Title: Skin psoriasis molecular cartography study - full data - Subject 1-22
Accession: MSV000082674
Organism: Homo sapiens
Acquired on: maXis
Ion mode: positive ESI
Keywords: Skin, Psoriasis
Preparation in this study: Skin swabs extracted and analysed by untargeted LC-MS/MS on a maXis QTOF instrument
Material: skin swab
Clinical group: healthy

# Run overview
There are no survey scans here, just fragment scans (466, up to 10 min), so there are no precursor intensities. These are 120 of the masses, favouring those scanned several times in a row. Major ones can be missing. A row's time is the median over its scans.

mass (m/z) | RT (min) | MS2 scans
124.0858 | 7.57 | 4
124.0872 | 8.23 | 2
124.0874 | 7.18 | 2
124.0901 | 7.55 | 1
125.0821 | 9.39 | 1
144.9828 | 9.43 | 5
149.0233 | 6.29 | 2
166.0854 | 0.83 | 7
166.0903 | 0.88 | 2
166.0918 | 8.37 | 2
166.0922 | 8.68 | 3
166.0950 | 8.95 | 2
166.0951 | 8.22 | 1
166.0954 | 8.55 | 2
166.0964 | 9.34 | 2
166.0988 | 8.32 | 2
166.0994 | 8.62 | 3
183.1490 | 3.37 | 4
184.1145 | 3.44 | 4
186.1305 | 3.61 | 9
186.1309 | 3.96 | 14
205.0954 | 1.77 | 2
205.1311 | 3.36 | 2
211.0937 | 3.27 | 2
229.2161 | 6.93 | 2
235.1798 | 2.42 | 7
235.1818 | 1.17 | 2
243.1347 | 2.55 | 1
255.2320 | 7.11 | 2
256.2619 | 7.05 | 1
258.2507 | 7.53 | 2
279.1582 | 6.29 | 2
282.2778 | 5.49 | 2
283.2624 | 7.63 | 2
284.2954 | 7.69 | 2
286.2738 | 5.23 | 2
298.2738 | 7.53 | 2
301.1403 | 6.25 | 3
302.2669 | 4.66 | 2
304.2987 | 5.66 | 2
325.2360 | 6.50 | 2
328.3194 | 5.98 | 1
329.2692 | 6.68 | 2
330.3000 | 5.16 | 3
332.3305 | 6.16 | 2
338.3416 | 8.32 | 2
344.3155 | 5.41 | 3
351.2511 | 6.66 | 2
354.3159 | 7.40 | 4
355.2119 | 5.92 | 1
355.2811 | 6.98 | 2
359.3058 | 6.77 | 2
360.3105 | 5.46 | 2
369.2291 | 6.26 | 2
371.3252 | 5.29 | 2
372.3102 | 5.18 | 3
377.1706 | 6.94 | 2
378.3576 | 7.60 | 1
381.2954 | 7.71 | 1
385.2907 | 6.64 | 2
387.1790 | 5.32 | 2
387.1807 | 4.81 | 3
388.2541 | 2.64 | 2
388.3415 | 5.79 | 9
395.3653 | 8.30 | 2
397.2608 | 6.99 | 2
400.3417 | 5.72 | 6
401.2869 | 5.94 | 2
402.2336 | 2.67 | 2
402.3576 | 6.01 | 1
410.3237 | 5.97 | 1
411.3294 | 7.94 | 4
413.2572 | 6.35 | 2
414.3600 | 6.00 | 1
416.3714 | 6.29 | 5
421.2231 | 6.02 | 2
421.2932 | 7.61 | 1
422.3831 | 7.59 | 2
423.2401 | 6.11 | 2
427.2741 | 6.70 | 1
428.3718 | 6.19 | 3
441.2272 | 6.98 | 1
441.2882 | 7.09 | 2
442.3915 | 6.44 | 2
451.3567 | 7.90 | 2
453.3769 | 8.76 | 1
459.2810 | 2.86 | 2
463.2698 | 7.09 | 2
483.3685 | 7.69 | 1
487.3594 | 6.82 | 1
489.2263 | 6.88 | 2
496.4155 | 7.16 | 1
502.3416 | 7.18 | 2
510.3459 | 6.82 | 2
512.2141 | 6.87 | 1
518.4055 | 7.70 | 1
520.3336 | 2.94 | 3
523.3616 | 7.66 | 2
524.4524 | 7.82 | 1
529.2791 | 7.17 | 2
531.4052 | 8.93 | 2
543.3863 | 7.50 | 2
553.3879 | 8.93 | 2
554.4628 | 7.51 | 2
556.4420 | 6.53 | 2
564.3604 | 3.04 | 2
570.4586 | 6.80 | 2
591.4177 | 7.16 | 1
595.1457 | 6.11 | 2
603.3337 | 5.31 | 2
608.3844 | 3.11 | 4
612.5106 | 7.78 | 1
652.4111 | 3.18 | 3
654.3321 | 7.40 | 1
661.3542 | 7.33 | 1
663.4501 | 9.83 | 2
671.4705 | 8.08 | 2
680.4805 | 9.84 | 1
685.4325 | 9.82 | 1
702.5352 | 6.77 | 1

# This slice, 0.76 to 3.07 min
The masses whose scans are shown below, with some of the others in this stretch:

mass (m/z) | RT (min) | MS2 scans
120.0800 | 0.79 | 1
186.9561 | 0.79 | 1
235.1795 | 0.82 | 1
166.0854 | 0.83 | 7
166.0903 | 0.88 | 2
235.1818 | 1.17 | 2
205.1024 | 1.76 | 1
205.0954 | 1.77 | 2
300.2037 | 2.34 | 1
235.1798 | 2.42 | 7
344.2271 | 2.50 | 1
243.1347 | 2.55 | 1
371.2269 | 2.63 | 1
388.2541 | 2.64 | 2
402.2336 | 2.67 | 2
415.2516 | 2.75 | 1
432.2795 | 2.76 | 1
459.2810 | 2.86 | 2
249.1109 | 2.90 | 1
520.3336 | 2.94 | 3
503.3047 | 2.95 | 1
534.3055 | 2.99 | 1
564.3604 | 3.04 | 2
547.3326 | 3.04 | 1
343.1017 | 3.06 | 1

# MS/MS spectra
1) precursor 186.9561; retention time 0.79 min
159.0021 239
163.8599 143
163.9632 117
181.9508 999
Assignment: Reads as inorganic or metal-containing ion. This scan alone may not settle the call.

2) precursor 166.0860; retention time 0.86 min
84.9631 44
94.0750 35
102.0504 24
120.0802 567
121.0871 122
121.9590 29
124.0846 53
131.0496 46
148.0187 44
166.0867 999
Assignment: Best ion formula, uncertain: C9H12NO2+. This scan alone may not settle the call.
Possible structures (probability):
0.29 Cinnamic acid, O=C(O)C=Cc1ccccc1 as [M+NH4]+
0.05 Phenylalanine, NC(Cc1ccccc1)C(=O)O as [M+H]+
0.66 something else
Peaks:
120.0802 C8H10N+ (loss of CH2O2)
131.0496 C9H7O+ (loss of H2O + NH3)
166.0867 C9H12NO2+ (precursor)

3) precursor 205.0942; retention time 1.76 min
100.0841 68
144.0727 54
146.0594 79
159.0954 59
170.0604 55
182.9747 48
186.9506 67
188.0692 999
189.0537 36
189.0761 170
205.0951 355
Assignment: Best ion formula, uncertain: C9H14N2NaO2+. Another ion of the same compound would help confirm this.
Peaks:
146.0594 C9H8NO+
188.0692 C9H11NNaO2+ (loss of NH3)
189.0761 C9H12NNaO2+•
205.0951 C9H14N2NaO2+ (precursor)

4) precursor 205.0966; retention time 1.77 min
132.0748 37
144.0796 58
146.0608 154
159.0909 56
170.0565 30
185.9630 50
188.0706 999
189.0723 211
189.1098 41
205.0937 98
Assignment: [M+H]+ of C11H12N2O2, probably Tryptophan, NC(Cc1c[nH]c2ccccc12)C(=O)O. Likely class: Indoles and derivatives.
Possible structures for C11H12N2O2 [M+H]+ (probability):
0.82 Tryptophan, NC(Cc1c[nH]c2ccccc12)C(=O)O
0.18 something else
Peaks:
144.0796 C10H10N+ (loss of CH3NO2)
146.0608 C9H8NO+ (loss of C2H5NO)
159.0909 C10H11N2+ tryptophan immonium
188.0706 C11H10NO2+ (loss of NH3)

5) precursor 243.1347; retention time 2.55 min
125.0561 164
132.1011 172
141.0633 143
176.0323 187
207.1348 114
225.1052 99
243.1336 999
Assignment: Best ion formula, uncertain: C11H19N2O4+. This scan alone may not settle the call.

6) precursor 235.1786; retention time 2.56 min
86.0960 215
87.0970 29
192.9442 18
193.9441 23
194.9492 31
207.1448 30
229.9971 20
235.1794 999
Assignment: C14H23N2O+; most likely C14H22N2O as [M+H]+. No structure assigned. This scan alone may not settle the call.
Peaks:
86.0960 C5H12N+
235.1794 C14H23N2O+ (precursor)

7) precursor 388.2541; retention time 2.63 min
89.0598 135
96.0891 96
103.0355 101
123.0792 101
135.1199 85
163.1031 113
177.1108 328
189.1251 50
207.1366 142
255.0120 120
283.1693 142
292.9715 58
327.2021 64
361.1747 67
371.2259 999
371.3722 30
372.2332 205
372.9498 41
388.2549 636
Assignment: [M+NH4]+ of C16H34O9, probably Octaethylene glycol, OCCOCCOCCOCCOCCOCCOCCOCCO. Likely class: Organooxygen compounds. This scan alone may not settle the call.
Possible structures for C16H34O9 [M+NH4]+ (probability):
0.85 Octaethylene glycol, OCCOCCOCCOCCOCCOCCOCCOCCO
0.15 something else
Peaks:
89.0598 C4H9O2+
123.0792 C8H11O+
177.1108 C8H17O4+
207.1366 C13H19O2+
327.2021 C14H31O8+ (loss of C2H7NO)
371.2259 C16H35O9+ (loss of NH3)
388.2549 C16H38NO9+ (precursor)

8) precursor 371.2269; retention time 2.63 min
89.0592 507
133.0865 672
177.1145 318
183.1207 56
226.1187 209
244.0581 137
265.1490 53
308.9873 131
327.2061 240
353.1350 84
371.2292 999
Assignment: Appears at about the same time as scan 7, and together they fit one molecule, C16H34O9, as [M+NH4]+ there and [M+H]+ here. So this ion is probably C16H35O9+.
Peaks:
89.0592 C4H9O2+
133.0865 C6H13O3+
371.2292 C16H35O9+ (precursor)

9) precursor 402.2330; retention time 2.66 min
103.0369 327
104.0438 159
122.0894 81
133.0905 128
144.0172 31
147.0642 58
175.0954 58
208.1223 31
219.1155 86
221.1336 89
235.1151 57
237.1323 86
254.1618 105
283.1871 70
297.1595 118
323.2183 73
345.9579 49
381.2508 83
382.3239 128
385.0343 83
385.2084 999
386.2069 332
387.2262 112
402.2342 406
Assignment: Best ion formula, uncertain: C20H33N3NaO4+. This scan alone may not settle the call.
Peaks:
147.0642 C6H11O4+
175.0954 C8H15O4+
221.1336 C17H17+
254.1618 C14H21N3Na+
283.1871 C14H28NaO4+
297.1595 C18H21N2O2+
385.2084 C20H30N2NaO4+ (loss of NH3)
386.2069 C19H29N3NaO4+ (loss of CH4)
402.2342 C20H33N3NaO4+ (precursor)

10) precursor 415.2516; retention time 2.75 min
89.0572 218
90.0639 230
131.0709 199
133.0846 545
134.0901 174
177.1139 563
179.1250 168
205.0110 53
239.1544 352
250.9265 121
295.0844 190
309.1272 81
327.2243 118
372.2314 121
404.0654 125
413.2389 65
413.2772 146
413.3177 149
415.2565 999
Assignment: Best ion formula, uncertain: C18H39O10+. Some main peaks are unassigned, so the spectrum may be mixed.

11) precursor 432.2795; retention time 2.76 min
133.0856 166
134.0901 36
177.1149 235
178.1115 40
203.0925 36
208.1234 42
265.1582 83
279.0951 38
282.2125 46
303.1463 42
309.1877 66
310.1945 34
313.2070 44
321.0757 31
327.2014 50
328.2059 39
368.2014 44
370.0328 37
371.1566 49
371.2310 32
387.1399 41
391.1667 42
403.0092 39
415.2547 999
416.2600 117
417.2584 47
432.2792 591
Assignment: Best ion formula, uncertain: C18H42NO10+. Another ion of the same compound would help confirm this.
Peaks:
133.0856 C6H13O3+
177.1149 C11H15NO+•
327.2014 C14H31O8+
415.2547 C18H39O10+ (loss of NH3)
432.2792 C18H42NO10+ (precursor)

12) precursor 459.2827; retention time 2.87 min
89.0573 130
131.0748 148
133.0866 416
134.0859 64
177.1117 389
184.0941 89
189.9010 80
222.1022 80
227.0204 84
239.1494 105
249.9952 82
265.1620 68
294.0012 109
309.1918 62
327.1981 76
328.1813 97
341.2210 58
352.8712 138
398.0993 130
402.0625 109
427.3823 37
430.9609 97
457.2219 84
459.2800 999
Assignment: [M+H]+ of C20H42O11, probably decaethylene glycol, OCCOCCOCCOCCOCCOCCOCCOCCOCCOCCO.

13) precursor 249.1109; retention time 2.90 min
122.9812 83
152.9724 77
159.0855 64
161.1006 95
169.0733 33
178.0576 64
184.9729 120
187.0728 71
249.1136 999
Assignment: Best ion formula, uncertain: C14H17O4+. This scan alone may not settle the call.

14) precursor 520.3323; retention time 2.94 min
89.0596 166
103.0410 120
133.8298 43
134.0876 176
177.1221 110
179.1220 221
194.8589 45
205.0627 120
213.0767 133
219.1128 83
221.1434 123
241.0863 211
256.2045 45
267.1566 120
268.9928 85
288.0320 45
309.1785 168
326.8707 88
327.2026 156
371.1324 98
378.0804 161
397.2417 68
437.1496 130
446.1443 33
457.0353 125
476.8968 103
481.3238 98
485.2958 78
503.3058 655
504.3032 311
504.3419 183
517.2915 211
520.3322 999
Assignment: Ion formula C22H50NO12+; adduct and structure open. This scan alone may not settle the call.

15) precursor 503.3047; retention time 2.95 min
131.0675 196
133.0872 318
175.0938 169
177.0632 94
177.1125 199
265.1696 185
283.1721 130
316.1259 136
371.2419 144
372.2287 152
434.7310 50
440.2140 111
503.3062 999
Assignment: Ion formula C22H47O12+; adduct and structure open.

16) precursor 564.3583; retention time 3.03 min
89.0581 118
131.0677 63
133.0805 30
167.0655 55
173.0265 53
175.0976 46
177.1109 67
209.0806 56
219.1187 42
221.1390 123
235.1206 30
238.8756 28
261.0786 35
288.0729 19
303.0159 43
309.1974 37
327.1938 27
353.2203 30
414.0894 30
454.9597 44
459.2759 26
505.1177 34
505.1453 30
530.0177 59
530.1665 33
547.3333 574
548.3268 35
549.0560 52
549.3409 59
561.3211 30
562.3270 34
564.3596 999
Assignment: [M+NH4]+ of C24H50O13, probably dodecaethylene glycol, OCCOCCOCCOCCOCCOCCOCCOCCOCCOCCOCCOCCO. This scan alone may not settle the call.
Possible structures for C24H50O13 [M+NH4]+ (probability):
0.80 dodecaethylene glycol, OCCOCCOCCOCCOCCOCCOCCOCCOCCOCCOCCOCCO
0.20 something else
Peaks:
175.0976 C8H15O4+
177.1109 C8H17O4+
209.0806 C11H13O4+
221.1390 C10H21O5+
459.2759 C20H43O11+
547.3333 C24H51O13+ (loss of NH3)
548.3268 C23H50NO13+ (loss of CH4)
564.3596 C24H54NO13+ (precursor)

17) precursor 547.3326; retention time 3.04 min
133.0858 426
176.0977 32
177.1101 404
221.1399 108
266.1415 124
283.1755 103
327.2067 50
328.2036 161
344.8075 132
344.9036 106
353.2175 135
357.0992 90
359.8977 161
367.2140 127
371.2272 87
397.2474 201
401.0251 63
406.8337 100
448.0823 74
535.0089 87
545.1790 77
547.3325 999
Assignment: Elutes with scan 16, and together they fit one molecule, C24H50O13, as [M+NH4]+ there and [M+H]+ here. [M+H]+ of C24H50O13, probably dodecaethylene glycol, OCCOCCOCCOCCOCCOCCOCCOCCOCCOCCOCCOCCO.

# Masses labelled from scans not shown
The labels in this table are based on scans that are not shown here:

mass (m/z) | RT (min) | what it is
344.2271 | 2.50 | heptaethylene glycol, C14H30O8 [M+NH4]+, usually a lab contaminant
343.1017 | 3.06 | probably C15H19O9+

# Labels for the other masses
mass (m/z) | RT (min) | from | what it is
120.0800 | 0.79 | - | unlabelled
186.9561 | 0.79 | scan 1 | probably an inorganic or metal-containing ion
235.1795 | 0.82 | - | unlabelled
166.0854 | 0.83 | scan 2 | tentatively C9H12NO2+
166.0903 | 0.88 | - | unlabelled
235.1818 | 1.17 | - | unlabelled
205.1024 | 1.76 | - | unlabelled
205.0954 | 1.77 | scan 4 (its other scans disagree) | likely Tryptophan, C11H12N2O2 [M+H]+
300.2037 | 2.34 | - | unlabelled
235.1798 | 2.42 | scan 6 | probably C14H22N2O [M+H]+
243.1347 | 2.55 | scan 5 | tentatively C11H19N2O4+
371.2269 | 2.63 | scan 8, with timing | probably [M+H]+ of the molecule that gives 388.2541 (likely Octaethylene glycol), usually a lab contaminant
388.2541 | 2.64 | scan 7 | likely Octaethylene glycol, C16H34O9 [M+NH4]+, usually a lab contaminant
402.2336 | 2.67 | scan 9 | tentatively C20H33N3NaO4+
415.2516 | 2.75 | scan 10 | tentatively C18H39O10+ (the spectrum may be mixed), in a PEG-type series, so probably a contaminant
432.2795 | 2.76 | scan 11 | tentatively C18H42NO10+
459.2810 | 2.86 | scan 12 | likely decaethylene glycol, C20H42O11 [M+H]+, usually a lab contaminant
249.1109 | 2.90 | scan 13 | tentatively C14H17O4+
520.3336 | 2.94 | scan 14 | probably C22H50NO12+, in a PEG-type series, so probably a contaminant
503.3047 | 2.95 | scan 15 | probably C22H47O12+, in a PEG-type series, so probably a contaminant
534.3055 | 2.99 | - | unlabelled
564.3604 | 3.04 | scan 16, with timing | probably [M+NH4]+ of the molecule that gives 547.3326 (likely dodecaethylene glycol), usually a lab contaminant
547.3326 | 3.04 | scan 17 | likely dodecaethylene glycol, C24H50O13 [M+H]+, usually a lab contaminant

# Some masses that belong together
- At 2.64 min, 2 masses probably come from one molecule, likely Octaethylene glycol (C16H34O9), usually a lab contaminant: 388.2541 [M+NH4]+ and 371.2269 [M+H]+.
- At 3.04 min, 2 masses probably come from one molecule, likely dodecaethylene glycol (C24H50O13), usually a lab contaminant: 547.3326 [M+H]+ and 564.3604 [M+NH4]+.